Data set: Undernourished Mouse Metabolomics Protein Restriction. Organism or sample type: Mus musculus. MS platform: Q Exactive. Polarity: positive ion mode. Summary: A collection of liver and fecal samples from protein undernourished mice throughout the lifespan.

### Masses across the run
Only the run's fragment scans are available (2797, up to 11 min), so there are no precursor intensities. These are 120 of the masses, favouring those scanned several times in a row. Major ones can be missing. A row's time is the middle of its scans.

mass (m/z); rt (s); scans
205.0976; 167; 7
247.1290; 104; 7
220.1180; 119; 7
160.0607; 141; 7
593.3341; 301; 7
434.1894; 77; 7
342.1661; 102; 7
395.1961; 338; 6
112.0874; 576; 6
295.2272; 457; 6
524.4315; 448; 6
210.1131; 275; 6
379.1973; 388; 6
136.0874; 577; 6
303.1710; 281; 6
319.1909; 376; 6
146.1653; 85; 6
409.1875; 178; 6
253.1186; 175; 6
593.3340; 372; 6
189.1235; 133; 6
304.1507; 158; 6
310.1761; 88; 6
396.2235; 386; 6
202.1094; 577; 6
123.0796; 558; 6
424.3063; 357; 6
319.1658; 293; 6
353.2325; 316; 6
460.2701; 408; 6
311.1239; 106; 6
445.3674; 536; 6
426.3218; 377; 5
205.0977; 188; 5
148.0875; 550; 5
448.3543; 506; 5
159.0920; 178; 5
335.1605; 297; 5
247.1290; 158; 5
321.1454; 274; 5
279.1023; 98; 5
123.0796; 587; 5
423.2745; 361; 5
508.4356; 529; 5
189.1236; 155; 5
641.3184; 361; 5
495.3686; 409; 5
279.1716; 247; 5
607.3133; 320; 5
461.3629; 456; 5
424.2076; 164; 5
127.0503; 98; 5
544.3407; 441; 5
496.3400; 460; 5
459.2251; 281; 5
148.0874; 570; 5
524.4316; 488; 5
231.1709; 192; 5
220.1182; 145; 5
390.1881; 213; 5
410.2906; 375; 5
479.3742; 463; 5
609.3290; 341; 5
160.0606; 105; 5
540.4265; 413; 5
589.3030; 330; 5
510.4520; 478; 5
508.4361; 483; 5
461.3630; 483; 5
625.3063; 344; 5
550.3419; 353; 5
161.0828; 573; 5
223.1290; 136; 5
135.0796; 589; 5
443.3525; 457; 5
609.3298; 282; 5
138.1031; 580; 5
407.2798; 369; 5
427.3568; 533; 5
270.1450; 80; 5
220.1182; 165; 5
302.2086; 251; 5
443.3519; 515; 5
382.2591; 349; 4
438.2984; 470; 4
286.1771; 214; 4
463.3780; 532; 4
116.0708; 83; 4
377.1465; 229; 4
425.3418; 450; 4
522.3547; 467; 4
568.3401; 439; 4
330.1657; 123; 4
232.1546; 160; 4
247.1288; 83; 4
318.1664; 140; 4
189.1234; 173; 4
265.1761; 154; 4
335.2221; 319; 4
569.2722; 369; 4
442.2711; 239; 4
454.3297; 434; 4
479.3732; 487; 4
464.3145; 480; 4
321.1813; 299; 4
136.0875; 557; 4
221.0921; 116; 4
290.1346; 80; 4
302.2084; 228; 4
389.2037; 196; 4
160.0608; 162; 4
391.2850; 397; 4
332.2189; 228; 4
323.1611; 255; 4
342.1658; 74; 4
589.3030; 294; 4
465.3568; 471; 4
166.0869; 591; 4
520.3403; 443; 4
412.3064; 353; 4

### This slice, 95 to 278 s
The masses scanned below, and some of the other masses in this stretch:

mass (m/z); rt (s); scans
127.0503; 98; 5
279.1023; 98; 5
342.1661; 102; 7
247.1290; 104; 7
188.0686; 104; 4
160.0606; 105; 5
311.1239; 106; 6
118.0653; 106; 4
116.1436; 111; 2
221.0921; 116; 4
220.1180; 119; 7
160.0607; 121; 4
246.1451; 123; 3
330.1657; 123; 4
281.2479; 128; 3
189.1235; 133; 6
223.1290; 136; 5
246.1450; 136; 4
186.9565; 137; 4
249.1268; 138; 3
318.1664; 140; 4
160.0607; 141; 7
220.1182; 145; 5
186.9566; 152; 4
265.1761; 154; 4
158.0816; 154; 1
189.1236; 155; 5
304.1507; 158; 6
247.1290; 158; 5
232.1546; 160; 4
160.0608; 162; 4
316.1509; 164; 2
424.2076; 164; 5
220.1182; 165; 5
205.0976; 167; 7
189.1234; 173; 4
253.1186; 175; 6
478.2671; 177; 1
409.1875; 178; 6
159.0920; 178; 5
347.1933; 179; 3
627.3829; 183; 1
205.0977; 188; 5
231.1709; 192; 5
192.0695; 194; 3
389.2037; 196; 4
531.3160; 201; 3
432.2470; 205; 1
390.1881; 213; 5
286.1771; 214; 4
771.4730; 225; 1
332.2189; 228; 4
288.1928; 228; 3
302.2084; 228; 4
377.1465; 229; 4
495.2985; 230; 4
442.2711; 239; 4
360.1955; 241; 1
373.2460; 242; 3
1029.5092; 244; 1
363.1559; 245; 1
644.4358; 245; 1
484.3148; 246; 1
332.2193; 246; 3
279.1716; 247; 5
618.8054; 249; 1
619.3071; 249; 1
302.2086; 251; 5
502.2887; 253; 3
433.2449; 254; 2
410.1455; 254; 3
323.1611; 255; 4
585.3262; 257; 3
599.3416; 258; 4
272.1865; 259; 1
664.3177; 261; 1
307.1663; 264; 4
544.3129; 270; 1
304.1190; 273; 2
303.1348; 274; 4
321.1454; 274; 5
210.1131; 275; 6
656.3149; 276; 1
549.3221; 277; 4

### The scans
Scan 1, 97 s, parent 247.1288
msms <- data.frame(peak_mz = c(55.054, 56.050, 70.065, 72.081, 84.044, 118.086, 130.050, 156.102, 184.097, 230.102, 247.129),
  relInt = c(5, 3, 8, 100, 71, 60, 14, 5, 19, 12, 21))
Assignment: [M+H]+ of C10H18N2O5, probably gamma-glutamylvaline, CC(C)C(NC(=O)CCC(N)C(=O)O)C(=O)O. Confidence 0.71. Likely class: Carboxylic acids and derivatives.
Assigned peaks: 55.054 = C4H7+ | 70.065 = C4H8N+ | 72.081 = C4H10N+ valine immonium | 84.044 = C4H6NO+ | 118.086 = C5H12NO2+ (piece *NC(C(=O)O)C(C)C) | 130.050 = C5H8NO3+ (piece *C(=O)CCC(N)C(=O)O) | 156.102 = C8H14NO2+ (C2H5NO3 lost) | 184.097 = C9H14NO3+ (CH5NO2 lost) | 230.102 = C10H16NO5+ (NH3 lost) | 247.129 = C10H19N2O5+ precursor
Candidates for C10H18N2O5 [M+H]+, with the chance of each: gamma-glutamylvaline, CC(C)C(NC(=O)CCC(N)C(=O)O)C(=O)O, p=0.71 | 2-amino-5-[[(1S)-1-carboxybutyl]amino]-5-oxopentanoic acid, CCCC(NC(=O)CCC(N)C(=O)O)C(=O)O, p=0.04 | something else, p=0.25

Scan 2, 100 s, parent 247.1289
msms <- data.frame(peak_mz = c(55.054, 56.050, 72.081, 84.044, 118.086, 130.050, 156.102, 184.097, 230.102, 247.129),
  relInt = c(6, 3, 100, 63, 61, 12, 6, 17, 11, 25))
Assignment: [M+H]+ of C10H18N2O5, probably gamma-glutamylvaline, CC(C)C(NC(=O)CCC(N)C(=O)O)C(=O)O. Confidence 0.71. Likely class: Carboxylic acids and derivatives.
Assigned peaks: 55.054 = C4H7+ | 72.081 = C4H10N+ valine immonium | 84.044 = C4H6NO+ | 118.086 = C5H12NO2+ (piece *NC(C(=O)O)C(C)C) | 130.050 = C5H8NO3+ (piece *C(=O)CCC(N)C(=O)O) | 156.102 = C8H14NO2+ (C2H5NO3 lost) | 184.097 = C9H14NO3+ (CH5NO2 lost) | 230.102 = C10H16NO5+ (NH3 lost) | 247.129 = C10H19N2O5+ precursor
Candidates for C10H18N2O5 [M+H]+, with the chance of each: gamma-glutamylvaline, CC(C)C(NC(=O)CCC(N)C(=O)O)C(=O)O, p=0.71 | 2-amino-5-[[(1S)-1-carboxybutyl]amino]-5-oxopentanoic acid, CCCC(NC(=O)CCC(N)C(=O)O)C(=O)O, p=0.04 | something else, p=0.25

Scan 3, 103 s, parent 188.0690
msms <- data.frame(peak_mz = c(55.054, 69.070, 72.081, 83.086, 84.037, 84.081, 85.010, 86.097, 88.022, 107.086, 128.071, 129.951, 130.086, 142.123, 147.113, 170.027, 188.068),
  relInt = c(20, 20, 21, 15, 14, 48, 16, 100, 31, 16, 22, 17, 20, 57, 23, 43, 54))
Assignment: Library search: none. No formula scored well. Low-mass fragments fit 107.086 C8H11+, 84.081 C5H10N+, 69.070 C5H9+, 55.054 C4H7+.

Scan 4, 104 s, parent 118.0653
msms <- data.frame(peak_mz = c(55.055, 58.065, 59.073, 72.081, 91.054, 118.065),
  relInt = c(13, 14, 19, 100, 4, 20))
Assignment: The ion is C8H8N+.

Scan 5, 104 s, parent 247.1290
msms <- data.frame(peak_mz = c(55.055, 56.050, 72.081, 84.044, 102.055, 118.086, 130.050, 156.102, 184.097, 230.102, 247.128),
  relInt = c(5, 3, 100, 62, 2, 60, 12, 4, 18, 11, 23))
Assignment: [M+H]+ of C10H18N2O5, probably gamma-glutamylvaline, CC(C)C(NC(=O)CCC(N)C(=O)O)C(=O)O. Confidence 0.71.
Assigned peaks: 55.055 = C4H7+ | 72.081 = C4H10N+ valine immonium | 84.044 = C4H6NO+ | 118.086 = C5H12NO2+ (piece *NC(C(=O)O)C(C)C) | 130.050 = C5H8NO3+ (piece *C(=O)CCC(N)C(=O)O) | 184.097 = C9H14NO3+ (CH5NO2 lost) | 230.102 = C10H16NO5+ (NH3 lost) | 247.128 = C10H19N2O5+ precursor
Candidates for C10H18N2O5 [M+H]+, with the chance of each: gamma-glutamylvaline, CC(C)C(NC(=O)CCC(N)C(=O)O)C(=O)O, p=0.71 | 2-amino-5-[[(1S)-1-carboxybutyl]amino]-5-oxopentanoic acid, CCCC(NC(=O)CCC(N)C(=O)O)C(=O)O, p=0.04 | something else, p=0.25

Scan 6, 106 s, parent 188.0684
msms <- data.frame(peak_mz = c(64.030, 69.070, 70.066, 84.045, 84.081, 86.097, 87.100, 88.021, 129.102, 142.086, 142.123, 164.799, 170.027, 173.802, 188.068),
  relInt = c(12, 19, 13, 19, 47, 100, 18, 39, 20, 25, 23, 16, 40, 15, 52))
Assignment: Tentative composition C9H11NNaO2+. Another ion of the same compound would help confirm this.

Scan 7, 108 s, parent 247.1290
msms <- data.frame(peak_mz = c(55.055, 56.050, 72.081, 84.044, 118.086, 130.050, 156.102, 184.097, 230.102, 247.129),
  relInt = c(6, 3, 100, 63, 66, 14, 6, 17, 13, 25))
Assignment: [M+H]+ of C10H18N2O5, probably gamma-glutamylvaline, CC(C)C(NC(=O)CCC(N)C(=O)O)C(=O)O. Confidence 0.71.
Assigned peaks: 55.055 = C4H7+ | 72.081 = C4H10N+ valine immonium | 84.044 = C4H6NO+ | 118.086 = C5H12NO2+ (piece *NC(C(=O)O)C(C)C) | 130.050 = C5H8NO3+ (piece *C(=O)CCC(N)C(=O)O) | 156.102 = C8H14NO2+ (C2H5NO3 lost) | 184.097 = C9H14NO3+ (CH5NO2 lost) | 230.102 = C10H16NO5+ (NH3 lost) | 247.129 = C10H19N2O5+ precursor
Candidates for C10H18N2O5 [M+H]+, with the chance of each: gamma-glutamylvaline, CC(C)C(NC(=O)CCC(N)C(=O)O)C(=O)O, p=0.71 | 2-amino-5-[[(1S)-1-carboxybutyl]amino]-5-oxopentanoic acid, CCCC(NC(=O)CCC(N)C(=O)O)C(=O)O, p=0.04 | something else, p=0.25

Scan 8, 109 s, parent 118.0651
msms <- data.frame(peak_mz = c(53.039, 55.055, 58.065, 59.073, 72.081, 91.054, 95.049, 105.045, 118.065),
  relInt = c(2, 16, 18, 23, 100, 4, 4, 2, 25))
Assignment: The ion is C8H8N+.

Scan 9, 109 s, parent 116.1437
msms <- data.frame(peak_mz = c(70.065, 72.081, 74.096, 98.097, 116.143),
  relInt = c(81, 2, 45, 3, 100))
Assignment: Likely formula C7H17N ([M+H]+, ion C7H18N+).

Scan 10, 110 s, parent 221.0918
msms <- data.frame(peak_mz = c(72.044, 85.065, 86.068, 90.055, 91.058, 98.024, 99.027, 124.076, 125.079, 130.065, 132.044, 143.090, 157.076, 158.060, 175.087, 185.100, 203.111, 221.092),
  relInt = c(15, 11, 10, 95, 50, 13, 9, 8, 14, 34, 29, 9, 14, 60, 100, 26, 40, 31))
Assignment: Likely formula C11H12N2O3 ([M+H]+, ion C11H13N2O3+). Confidence 0.86.
Assigned peaks: 72.044 = C3H6NO+ | 85.065 = C5H9O+ | 90.055 = C3H8NO2+ | 98.024 = C4H4NO2+ | 124.076 = C7H10NO+ (C4H3NO2 lost) | 130.065 = C9H8N+ (C2H5NO3 lost) | 132.044 = C8H6NO+ (C3H7NO2 lost) | 157.076 = C10H9N2+ (CH2O2 + H2O lost) | 158.060 = C10H8NO+ (CH5NO2 lost) | 175.087 = C10H11N2O+ (CH2O2 lost) | 221.092 = C11H13N2O3+ precursor
Candidates for C11H12N2O3 [M+H]+, with the chance of each: Oxindolylalanine, NC(CC1C(=O)Nc2ccccc21)C(=O)O, p=0.48 | 2-amino-3-(3-hydroxyindol-3-yl)propanoic acid, NC(CC1(O)C=Nc2ccccc21)C(=O)O, p=0.04 | 2-(3-amino-2-oxo-3,4-dihydro-1H-quinolin-4-yl)acetic acid, NC1C(=O)Nc2ccccc2C1CC(=O)O, p=0.04 | something else, p=0.44

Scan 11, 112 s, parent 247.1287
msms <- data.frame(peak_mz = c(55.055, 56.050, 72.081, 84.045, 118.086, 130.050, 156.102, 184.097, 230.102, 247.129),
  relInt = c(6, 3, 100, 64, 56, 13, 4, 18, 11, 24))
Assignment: [M+H]+ of C10H18N2O5, probably gamma-glutamylvaline, CC(C)C(NC(=O)CCC(N)C(=O)O)C(=O)O. Confidence 0.71.
Assigned peaks: 55.055 = C4H7+ | 72.081 = C4H10N+ valine immonium | 84.045 = C4H6NO+ | 118.086 = C5H12NO2+ (piece *NC(C(=O)O)C(C)C) | 130.050 = C5H8NO3+ (piece *C(=O)CCC(N)C(=O)O) | 156.102 = C8H14NO2+ (C2H5NO3 lost) | 184.097 = C9H14NO3+ (CH5NO2 lost) | 230.102 = C10H16NO5+ (NH3 lost) | 247.129 = C10H19N2O5+ precursor
Candidates for C10H18N2O5 [M+H]+, with the chance of each: gamma-glutamylvaline, CC(C)C(NC(=O)CCC(N)C(=O)O)C(=O)O, p=0.71 | 2-amino-5-[[(1S)-1-carboxybutyl]amino]-5-oxopentanoic acid, CCCC(NC(=O)CCC(N)C(=O)O)C(=O)O, p=0.04 | something else, p=0.25

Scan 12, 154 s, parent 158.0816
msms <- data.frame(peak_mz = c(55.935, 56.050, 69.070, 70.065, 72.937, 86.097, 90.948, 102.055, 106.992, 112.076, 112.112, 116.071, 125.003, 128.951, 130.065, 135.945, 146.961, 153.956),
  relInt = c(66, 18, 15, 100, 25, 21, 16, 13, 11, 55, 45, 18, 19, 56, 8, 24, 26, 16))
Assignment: Likely formula C7H11NO3 ([M+H]+, ion C7H12NO3+). Much of the strong signal is not assigned to this ion.

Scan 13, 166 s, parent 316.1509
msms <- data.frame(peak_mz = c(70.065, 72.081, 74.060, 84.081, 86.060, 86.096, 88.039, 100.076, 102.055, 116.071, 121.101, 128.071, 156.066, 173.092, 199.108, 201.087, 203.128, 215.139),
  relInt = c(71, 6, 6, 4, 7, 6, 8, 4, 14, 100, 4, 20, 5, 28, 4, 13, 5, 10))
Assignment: Likely formula C13H21N3O6 ([M+H]+, ion C13H22N3O6+). Confidence 0.90.
Assigned peaks: 70.065 = C4H8N+ | 72.081 = C4H10N+ | 74.060 = C3H8NO+ | 86.060 = C4H8NO+ | 86.096 = C5H12N+ | 88.039 = C3H6NO2+ | 102.055 = C4H8NO2+ | 116.071 = C5H10NO2+ | 128.071 = C6H10NO2+ | 156.066 = C7H10NO3+ | 173.092 = C7H13N2O3+ | 201.087 = C8H13N2O4+ | 203.128 = C10H19O4+ | 215.139 = C10H19N2O3+

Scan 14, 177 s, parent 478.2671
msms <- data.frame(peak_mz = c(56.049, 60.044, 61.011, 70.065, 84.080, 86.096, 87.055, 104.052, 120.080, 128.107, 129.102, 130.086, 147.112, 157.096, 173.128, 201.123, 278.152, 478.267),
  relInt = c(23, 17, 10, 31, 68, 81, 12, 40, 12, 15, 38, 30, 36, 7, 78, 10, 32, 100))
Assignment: Likely formula C20H39N5O6S ([M+H]+, ion C20H40N5O6S+). Confidence 0.84.
Assigned peaks: 56.049 = C3H6N+ | 60.044 = C2H6NO+ | 61.011 = C2H5S+ | 70.065 = C4H8N+ | 84.080 = C5H10N+ | 86.096 = C5H12N+ | 87.055 = C3H7N2O+ | 104.052 = C4H10NS+ | 120.080 = C8H10N+ | 128.107 = C7H14NO+ | 129.102 = C6H13N2O+ | 130.086 = C6H12NO2+ | 147.112 = C6H15N2O2+ | 201.123 = C9H17N2O3+ | 478.267 = C20H40N5O6S+ precursor
Candidates for C20H39N5O6S [M+H]+, with the chance of each: CCC(C)C(NC(=O)C(N)CO)C(=O)NC(CCSC)C(=O)NC(CCCCN)C(=O)O (in silico), p=0.06 | CSCCC(NC(=O)C(CC(C)C)NC(=O)C(N)CO)C(=O)NC(CCCCN)C(=O)O (in silico), p=0.04 | something else, p=0.90

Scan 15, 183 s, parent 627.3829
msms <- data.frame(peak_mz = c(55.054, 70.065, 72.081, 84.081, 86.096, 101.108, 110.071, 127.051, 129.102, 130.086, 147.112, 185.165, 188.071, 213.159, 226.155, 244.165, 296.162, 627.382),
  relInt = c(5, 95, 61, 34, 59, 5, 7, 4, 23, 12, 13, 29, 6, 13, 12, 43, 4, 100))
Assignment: Likely formula C28H50N8O8 ([M+H]+, ion C28H51N8O8+). Confidence 0.80.
Assigned peaks: 55.054 = C4H7+ | 70.065 = C4H8N+ | 72.081 = C4H10N+ | 84.081 = C5H10N+ | 86.096 = C5H12N+ | 101.108 = C5H13N2+ | 110.071 = C5H8N3+ | 127.051 = C5H7N2O2+ | 129.102 = C6H13N2O+ | 130.086 = C6H12NO2+ | 147.112 = C6H15N2O2+ | 185.165 = C10H21N2O+ | 188.071 = C11H10NO2+ | 213.159 = C11H21N2O2+ | 226.155 = C11H20N3O2+ | 244.165 = C11H22N3O3+ | 627.382 = C28H51N8O8+ precursor

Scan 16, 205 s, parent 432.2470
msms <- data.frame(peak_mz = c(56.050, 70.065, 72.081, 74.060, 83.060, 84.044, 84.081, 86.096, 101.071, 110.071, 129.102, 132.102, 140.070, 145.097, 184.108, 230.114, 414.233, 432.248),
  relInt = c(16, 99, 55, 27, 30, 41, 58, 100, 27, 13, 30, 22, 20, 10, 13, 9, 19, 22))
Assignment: Tentative composition C18H34N5O7+. Confidence 0.69.
Assigned peaks: 56.050 = C3H6N+ | 70.065 = C4H8N+ | 72.081 = C4H10N+ | 74.060 = C3H8NO+ | 83.060 = C4H7N2+ | 84.044 = C4H6NO+ | 84.081 = C5H10N+ | 86.096 = C5H12N+ | 101.071 = C4H9N2O+ | 110.071 = C5H8N3+ | 129.102 = C6H13N2O+ | 132.102 = C6H14NO2+ | 140.070 = C7H10NO2+ | 145.097 = C6H13N2O2+ | 184.108 = C8H14N3O2+ | 230.114 = C9H16N3O4+ | 414.233 = C18H32N5O6+ (H2O lost) | 432.248 = C18H34N5O7+ precursor

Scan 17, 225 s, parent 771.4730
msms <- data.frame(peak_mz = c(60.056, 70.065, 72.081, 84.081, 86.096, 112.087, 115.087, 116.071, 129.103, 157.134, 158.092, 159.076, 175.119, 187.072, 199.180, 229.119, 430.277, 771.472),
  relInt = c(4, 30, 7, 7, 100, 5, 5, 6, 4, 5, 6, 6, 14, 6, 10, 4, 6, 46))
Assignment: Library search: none. No formula scored well. Low-mass fragments fit 159.076 C6H11N2O3+, 158.092 C6H12N3O2+, 116.071 C5H10NO2+, 86.096 C5H12N+, 84.081 C5H10N+, 72.081 C4H10N+, 70.065 C4H8N+.

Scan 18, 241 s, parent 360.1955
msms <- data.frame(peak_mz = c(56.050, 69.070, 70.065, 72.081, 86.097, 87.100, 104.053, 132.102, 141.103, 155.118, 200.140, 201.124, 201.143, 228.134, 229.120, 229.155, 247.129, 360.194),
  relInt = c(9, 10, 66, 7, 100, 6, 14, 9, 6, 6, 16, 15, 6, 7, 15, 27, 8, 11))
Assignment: Likely formula C16H29N3O4S ([M+H]+, ion C16H30N3O4S+). Confidence 0.94.
Assigned peaks: 56.050 = C3H6N+ | 69.070 = C5H9+ | 70.065 = C4H8N+ | 72.081 = C4H10N+ | 86.097 = C5H12N+ | 104.053 = C4H10NS+ | 132.102 = C6H14NO2+ | 141.103 = C7H13N2O+ | 155.118 = C8H15N2O+ | 200.140 = C9H18N3O2+ | 201.124 = C9H17N2O3+ | 228.134 = C10H18N3O3+ | 229.155 = C11H21N2O3+ | 360.194 = C16H30N3O4S+ precursor
Candidates for C16H29N3O4S [M+H]+, with the chance of each: Met-Ile-Pro, CCC(C)C(NC(=O)C(N)CCSC)C(=O)N1CCCC1C(=O)O, p=0.22 | something else, p=0.78

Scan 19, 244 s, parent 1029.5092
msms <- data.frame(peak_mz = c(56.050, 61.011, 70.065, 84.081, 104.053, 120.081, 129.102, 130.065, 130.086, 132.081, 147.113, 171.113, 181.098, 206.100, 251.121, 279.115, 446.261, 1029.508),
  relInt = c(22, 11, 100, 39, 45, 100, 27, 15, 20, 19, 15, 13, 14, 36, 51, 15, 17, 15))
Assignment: Tentative composition C48H73N10O13S+. Confidence 0.72.
Assigned peaks: 56.050 = C3H6N+ | 61.011 = C2H5S+ | 70.065 = C4H8N+ | 84.081 = C5H10N+ | 104.053 = C4H10NS+ | 120.081 = C8H10N+ | 129.102 = C6H13N2O+ | 130.065 = C9H8N+ | 130.086 = C6H12NO2+ | 132.081 = C9H10N+ | 147.113 = C6H15N2O2+ | 171.113 = C8H15N2O2+ | 1029.508 = C48H73N10O13S+ precursor
Candidates for C48H72N10O13S [M+H]+, with the chance of each: CSCCC(N)C(=O)NC(Cc1ccccc1)C(=O)NC(C)C(=O)NC(CO)C(=O)NC(Cc1ccccc1)C(=O)N1CCCC1C(=O)NC(C(=O)NC(C(=O)NC(CCCCN)C(=O)O)C(C)O)C(C)O (in silico), p=0.12 | something else, p=0.88

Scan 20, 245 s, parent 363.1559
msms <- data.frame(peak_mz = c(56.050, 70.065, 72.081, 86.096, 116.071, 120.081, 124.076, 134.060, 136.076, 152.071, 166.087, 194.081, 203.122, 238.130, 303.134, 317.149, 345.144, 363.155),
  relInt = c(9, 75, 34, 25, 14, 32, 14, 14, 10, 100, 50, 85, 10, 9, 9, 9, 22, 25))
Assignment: Likely formula C18H22N2O6 ([M+H]+, ion C18H23N2O6+). Confidence 0.78.
Assigned peaks: 56.050 = C3H6N+ | 70.065 = C4H8N+ | 72.081 = C4H10N+ | 86.096 = C5H12N+ | 116.071 = C5H10NO2+ | 120.081 = C8H10N+ | 124.076 = C7H10NO+ | 134.060 = C8H8NO+ | 136.076 = C8H10NO+ | 152.071 = C8H10NO2+ | 166.087 = C9H12NO2+ | 194.081 = C10H12NO3+ | 303.134 = C16H19N2O4+ (C2H4O2 lost) | 317.149 = C17H21N2O4+ (CH2O2 lost) | 345.144 = C18H21N2O5+ (H2O lost) | 363.155 = C18H23N2O6+ precursor

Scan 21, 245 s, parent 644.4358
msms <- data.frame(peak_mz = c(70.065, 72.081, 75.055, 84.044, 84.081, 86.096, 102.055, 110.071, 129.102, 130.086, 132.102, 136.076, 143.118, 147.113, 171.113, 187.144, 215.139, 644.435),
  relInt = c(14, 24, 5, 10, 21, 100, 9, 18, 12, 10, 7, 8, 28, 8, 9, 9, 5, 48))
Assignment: Likely formula C30H57N7O8 ([M+H]+, ion C30H58N7O8+). Confidence 0.95.
Assigned peaks: 70.065 = C4H8N+ | 72.081 = C4H10N+ | 75.055 = C2H7N2O+ | 84.044 = C4H6NO+ | 84.081 = C5H10N+ | 86.096 = C5H12N+ | 102.055 = C4H8NO2+ | 110.071 = C5H8N3+ | 129.102 = C6H13N2O+ | 130.086 = C6H12NO2+ | 132.102 = C6H14NO2+ | 136.076 = C8H10NO+ | 143.118 = C7H15N2O+ | 147.113 = C6H15N2O2+ | 171.113 = C8H15N2O2+ | 187.144 = C9H19N2O2+ | 215.139 = C10H19N2O3+ | 644.435 = C30H58N7O8+ precursor

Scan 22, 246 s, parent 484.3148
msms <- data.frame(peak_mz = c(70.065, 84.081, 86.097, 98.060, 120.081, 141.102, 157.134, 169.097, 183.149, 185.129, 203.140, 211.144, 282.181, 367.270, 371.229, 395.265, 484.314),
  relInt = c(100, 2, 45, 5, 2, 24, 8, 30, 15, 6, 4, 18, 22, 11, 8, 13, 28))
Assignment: Likely formula C23H41N5O6 ([M+H]+, ion C23H42N5O6+). Confidence 0.99.
Assigned peaks: 70.065 = C4H8N+ | 86.097 = C5H12N+ | 98.060 = C5H8NO+ | 141.102 = C7H13N2O+ | 157.134 = C8H17N2O+ | 169.097 = C8H13N2O2+ | 183.149 = C10H19N2O+ | 185.129 = C9H17N2O2+ | 203.140 = C9H19N2O3+ | 211.144 = C11H19N2O2+ | 282.181 = C14H24N3O3+ | 367.270 = C19H35N4O3+ | 371.229 = C17H31N4O5+ | 395.265 = C20H35N4O4+ (C3H7NO2 lost) | 484.314 = C23H42N5O6+ precursor
Candidates for C23H41N5O6 [M+H]+, with the chance of each: CCC(C)C(N)C(=O)N1CCCC1C(=O)NC(C)C(=O)NC(C(=O)NC(C)C(=O)O)C(C)CC (in silico), p=0.09 | CCC(C)C(NC(=O)C(C)NC(=O)C1CCCN1C(=O)C(N)CC(C)C)C(=O)NC(C)C(=O)O (in silico), p=0.03 | something else, p=0.88

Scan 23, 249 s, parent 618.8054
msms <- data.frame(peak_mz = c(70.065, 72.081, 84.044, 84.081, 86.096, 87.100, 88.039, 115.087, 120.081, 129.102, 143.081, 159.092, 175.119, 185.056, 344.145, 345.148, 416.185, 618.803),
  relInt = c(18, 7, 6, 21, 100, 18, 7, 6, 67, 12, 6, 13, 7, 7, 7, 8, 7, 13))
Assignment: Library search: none. No formula scored well. Low-mass fragments fit 159.092 C10H11N2+, 143.081 C6H11N2O2+, 129.102 C6H13N2O+, 120.081 C8H10N+, 115.087 C5H11N2O+, 88.039 C3H6NO2+, 86.096 C5H12N+, 84.081 C5H10N+, 84.044 C4H6NO+, 72.081 C4H10N+, 70.065 C4H8N+.

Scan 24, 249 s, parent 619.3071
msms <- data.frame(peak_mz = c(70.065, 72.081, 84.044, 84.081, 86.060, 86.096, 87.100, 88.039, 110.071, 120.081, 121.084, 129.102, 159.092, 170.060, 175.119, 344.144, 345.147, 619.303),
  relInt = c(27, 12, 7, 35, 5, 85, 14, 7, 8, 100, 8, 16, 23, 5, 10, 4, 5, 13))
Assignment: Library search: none. No formula scored well. Low-mass fragments fit 159.092 C10H11N2+, 120.081 C8H10N+, 110.071 C5H8N3+, 88.039 C3H6NO2+, 86.096 C5H12N+, 84.081 C5H10N+, 84.044 C4H6NO+, 72.081 C4H10N+, 70.065 C4H8N+.

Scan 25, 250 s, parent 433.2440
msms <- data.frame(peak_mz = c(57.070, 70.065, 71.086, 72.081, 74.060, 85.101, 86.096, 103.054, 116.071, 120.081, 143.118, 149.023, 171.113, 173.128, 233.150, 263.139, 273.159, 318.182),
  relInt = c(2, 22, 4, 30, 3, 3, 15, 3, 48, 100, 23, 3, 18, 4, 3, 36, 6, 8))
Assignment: Likely formula C22H32N4O5 ([M+H]+, ion C22H33N4O5+). Confidence 0.98. Likely class: Polypeptides.
Assigned peaks: 70.065 = C4H8N+ | 71.086 = C5H11+ | 72.081 = C4H10N+ | 86.096 = C5H12N+ | 116.071 = C5H10NO2+ | 120.081 = C8H10N+ | 143.118 = C7H15N2O+ | 171.113 = C8H15N2O2+ | 263.139 = C14H19N2O3+ | 273.159 = C16H21N2O2+ | 318.182 = C17H24N3O3+
Candidates for C22H32N4O5 [M+H]+, with the chance of each: CC(N)C(=O)NC(C(=O)NC(Cc1ccccc1)C(=O)N1CCCC1C(=O)O)C(C)C (in silico), p=0.14 | something else, p=0.86

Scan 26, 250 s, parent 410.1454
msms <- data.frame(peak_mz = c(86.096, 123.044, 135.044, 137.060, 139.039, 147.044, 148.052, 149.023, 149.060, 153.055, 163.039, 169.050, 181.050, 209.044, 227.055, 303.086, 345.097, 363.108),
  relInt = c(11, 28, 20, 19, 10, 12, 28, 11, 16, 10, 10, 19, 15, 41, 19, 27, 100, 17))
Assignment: The ion is C19H24NO9+. Confidence 0.92.
Assigned peaks: 123.044 = C7H7O2+ | 135.044 = C8H7O2+ | 137.060 = C8H9O2+ | 139.039 = C7H7O3+ | 147.044 = C9H7O2+ | 148.052 = C9H8O2+• | 149.023 = C8H5O3+ | 149.060 = C9H9O2+ | 153.055 = C8H9O3+ | 163.039 = C9H7O3+ | 169.050 = C8H9O4+ | 181.050 = C9H9O4+ | 209.044 = C10H9O5+ | 227.055 = C10H11O6+ | 303.086 = C16H15O6+ | 345.097 = C18H17O7+ | 363.108 = C18H19O8+ (CH5NO lost)

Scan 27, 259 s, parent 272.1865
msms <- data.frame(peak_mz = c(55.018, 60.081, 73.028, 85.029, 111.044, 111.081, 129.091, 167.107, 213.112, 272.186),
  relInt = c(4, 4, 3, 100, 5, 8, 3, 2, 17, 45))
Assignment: acylcarnitine; CAR 7:1; C14H25NO4; [M+H]+. Double-bond position and branching are not determined.
Assigned peaks: 60.081 = C3H10N+ | 85.029 = C4H5O2+ | 111.044 = C6H7O2+ | 111.081 = C7H11O+ | 213.112 = C11H17O4+ (C3H9N lost) | 272.186 = C14H26NO4+ precursor

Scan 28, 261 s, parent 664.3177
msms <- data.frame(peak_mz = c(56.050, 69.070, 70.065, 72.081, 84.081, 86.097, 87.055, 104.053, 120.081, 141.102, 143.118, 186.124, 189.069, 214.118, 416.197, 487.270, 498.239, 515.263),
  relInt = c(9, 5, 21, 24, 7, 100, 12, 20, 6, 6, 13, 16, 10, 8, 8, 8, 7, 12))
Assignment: Likely formula C27H49N7O8S2 ([M+H]+, ion C27H50N7O8S2+). Confidence 0.90.
Assigned peaks: 56.050 = C3H6N+ | 69.070 = C5H9+ | 70.065 = C4H8N+ | 72.081 = C4H10N+ | 84.081 = C5H10N+ | 86.097 = C5H12N+ | 87.055 = C3H7N2O+ | 104.053 = C4H10NS+ | 120.081 = C8H10N+ | 141.102 = C7H13N2O+ | 143.118 = C7H15N2O+ | 186.124 = C8H16N3O2+ | 214.118 = C9H16N3O3+ | 416.197 = C17H30N5O5S+ | 498.239 = C22H36N5O6S+
Candidates for C27H49N7O8S2 [M+H]+, with the chance of each: CCC(C)C(NC(=O)CNC(=O)C(N)CCSC)C(=O)NC(CC(N)=O)C(=O)NC(C(=O)NC(CCSC)C(=O)O)C(C)C (in silico), p=0.12 | something else, p=0.88

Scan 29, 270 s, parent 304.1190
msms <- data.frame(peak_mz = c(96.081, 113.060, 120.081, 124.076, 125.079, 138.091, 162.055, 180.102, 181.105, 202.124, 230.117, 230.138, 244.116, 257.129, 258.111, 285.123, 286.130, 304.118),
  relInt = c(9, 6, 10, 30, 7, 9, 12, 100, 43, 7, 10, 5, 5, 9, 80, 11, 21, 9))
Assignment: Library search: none. No formula scored well. Neutral losses: C2H2O3 to 230.117. Low-mass fragments fit 124.076 C7H10NO+, 120.081 C8H10N+, 113.060 C6H9O2+, 96.081 C6H10N+.

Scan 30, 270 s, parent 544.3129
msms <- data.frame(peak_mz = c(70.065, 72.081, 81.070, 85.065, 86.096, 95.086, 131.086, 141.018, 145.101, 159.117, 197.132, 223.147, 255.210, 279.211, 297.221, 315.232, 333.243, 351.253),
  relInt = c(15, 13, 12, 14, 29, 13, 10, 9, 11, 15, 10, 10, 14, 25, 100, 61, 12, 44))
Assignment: Tentative composition C28H42N5O6+. Another ion of the same compound would help confirm this. Confidence 0.52.
Assigned peaks: 70.065 = C4H8N+ | 72.081 = C4H10N+ | 81.070 = C6H9+ | 85.065 = C5H9O+ | 86.096 = C5H12N+ | 95.086 = C7H11+ | 131.086 = C10H11+ | 141.018 = C6H5O4+ | 145.101 = C11H13+ | 159.117 = C12H15+ | 197.132 = C15H17+ | 223.147 = C17H19+ | 255.210 = C19H27+ | 279.211 = C21H27+ | 297.221 = C21H29O+ | 315.232 = C21H31O2+ | 333.243 = C21H33O3+ | 351.253 = C21H35O4+

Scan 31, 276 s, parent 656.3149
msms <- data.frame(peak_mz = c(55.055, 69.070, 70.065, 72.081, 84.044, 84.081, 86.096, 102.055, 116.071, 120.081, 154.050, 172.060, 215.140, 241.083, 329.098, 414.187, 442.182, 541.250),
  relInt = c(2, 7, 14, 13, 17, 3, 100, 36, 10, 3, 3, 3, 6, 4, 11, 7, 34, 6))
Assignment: Likely formula C29H45N5O12 ([M+H]+, ion C29H46N5O12+). Confidence 0.75.
Assigned peaks: 69.070 = C5H9+ | 70.065 = C4H8N+ | 72.081 = C4H10N+ | 84.044 = C4H6NO+ | 86.096 = C5H12N+ | 102.055 = C4H8NO2+ | 116.071 = C5H10NO2+ | 215.140 = C10H19N2O3+ | 414.187 = C18H28N3O8+ | 442.182 = C19H28N3O9+ | 541.250 = C24H37N4O10+

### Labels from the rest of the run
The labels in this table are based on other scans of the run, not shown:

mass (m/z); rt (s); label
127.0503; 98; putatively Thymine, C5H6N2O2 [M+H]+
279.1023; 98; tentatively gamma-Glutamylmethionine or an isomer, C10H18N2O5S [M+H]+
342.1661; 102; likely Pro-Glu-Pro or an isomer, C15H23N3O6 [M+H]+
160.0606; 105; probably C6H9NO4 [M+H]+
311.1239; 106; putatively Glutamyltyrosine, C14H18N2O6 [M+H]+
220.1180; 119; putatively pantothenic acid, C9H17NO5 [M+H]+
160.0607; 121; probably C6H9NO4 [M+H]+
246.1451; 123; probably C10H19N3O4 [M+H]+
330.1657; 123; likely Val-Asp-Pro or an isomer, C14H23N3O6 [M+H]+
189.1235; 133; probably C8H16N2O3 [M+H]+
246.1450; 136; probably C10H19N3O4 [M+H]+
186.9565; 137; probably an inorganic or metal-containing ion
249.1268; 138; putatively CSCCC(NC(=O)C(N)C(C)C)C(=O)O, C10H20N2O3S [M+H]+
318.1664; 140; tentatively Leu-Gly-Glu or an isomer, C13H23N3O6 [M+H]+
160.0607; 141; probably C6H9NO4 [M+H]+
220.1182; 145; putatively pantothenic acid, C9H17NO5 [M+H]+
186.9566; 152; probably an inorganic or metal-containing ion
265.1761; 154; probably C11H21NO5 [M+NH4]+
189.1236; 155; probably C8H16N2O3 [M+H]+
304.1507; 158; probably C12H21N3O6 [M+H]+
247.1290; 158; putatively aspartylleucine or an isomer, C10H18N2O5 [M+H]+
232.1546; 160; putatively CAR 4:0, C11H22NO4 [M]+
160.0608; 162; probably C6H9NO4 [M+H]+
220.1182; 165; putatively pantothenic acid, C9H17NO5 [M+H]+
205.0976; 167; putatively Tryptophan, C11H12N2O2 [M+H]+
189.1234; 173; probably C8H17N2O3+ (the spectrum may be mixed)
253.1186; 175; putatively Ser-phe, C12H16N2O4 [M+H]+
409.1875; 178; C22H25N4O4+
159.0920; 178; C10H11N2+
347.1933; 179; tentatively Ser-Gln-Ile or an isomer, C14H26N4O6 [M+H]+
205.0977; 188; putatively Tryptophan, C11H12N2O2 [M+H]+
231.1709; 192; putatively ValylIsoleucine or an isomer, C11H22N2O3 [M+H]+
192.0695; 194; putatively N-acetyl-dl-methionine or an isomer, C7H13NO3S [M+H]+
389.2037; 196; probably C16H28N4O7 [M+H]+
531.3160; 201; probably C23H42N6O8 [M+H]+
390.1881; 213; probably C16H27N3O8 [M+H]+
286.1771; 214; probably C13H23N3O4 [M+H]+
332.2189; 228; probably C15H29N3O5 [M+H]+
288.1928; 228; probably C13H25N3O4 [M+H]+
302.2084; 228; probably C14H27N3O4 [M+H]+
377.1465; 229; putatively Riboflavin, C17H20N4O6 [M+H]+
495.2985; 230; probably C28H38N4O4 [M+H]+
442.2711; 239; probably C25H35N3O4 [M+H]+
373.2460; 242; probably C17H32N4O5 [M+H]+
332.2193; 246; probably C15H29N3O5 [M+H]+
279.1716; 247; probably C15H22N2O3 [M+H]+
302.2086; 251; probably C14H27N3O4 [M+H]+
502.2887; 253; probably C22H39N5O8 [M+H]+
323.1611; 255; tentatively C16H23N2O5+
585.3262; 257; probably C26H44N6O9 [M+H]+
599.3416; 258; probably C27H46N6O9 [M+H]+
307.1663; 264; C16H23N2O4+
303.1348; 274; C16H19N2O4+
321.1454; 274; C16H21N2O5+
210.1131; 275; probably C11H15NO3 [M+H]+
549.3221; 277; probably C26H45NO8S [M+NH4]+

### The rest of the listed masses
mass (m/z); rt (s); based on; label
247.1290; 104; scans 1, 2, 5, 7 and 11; likely gamma-glutamylvaline, C10H18N2O5 [M+H]+
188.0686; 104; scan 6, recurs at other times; tentatively C9H11NNaO2+ (perhaps background, or a peak's tail)
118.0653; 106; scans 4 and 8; probably C8H8N+
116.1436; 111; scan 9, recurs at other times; probably C7H17N [M+H]+ (perhaps background, or a peak's tail)
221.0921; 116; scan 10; probably C11H12N2O3 [M+H]+
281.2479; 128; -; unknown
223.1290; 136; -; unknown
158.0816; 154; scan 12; probably C7H11NO3 [M+H]+ (the spectrum may be mixed)
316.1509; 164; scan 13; probably C13H21N3O6 [M+H]+
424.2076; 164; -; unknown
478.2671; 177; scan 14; probably C20H39N5O6S [M+H]+
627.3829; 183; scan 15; probably C28H50N8O8 [M+H]+
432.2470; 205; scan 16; tentatively C18H34N5O7+
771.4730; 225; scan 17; unknown
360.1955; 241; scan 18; probably C16H29N3O4S [M+H]+
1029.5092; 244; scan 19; tentatively C48H73N10O13S+
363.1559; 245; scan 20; probably C18H22N2O6 [M+H]+
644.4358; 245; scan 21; probably C30H57N7O8 [M+H]+
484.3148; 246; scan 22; probably C23H41N5O6 [M+H]+
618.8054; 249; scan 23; unknown
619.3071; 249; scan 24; unknown
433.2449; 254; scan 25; probably C22H32N4O5 [M+H]+
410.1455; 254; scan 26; C19H24NO9+
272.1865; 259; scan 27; CAR 7:1, C14H25NO4 [M+H]+
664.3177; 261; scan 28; probably C27H49N7O8S2 [M+H]+
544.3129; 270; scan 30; tentatively C28H42N5O6+
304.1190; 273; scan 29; unknown
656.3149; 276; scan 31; probably C29H45N5O12 [M+H]+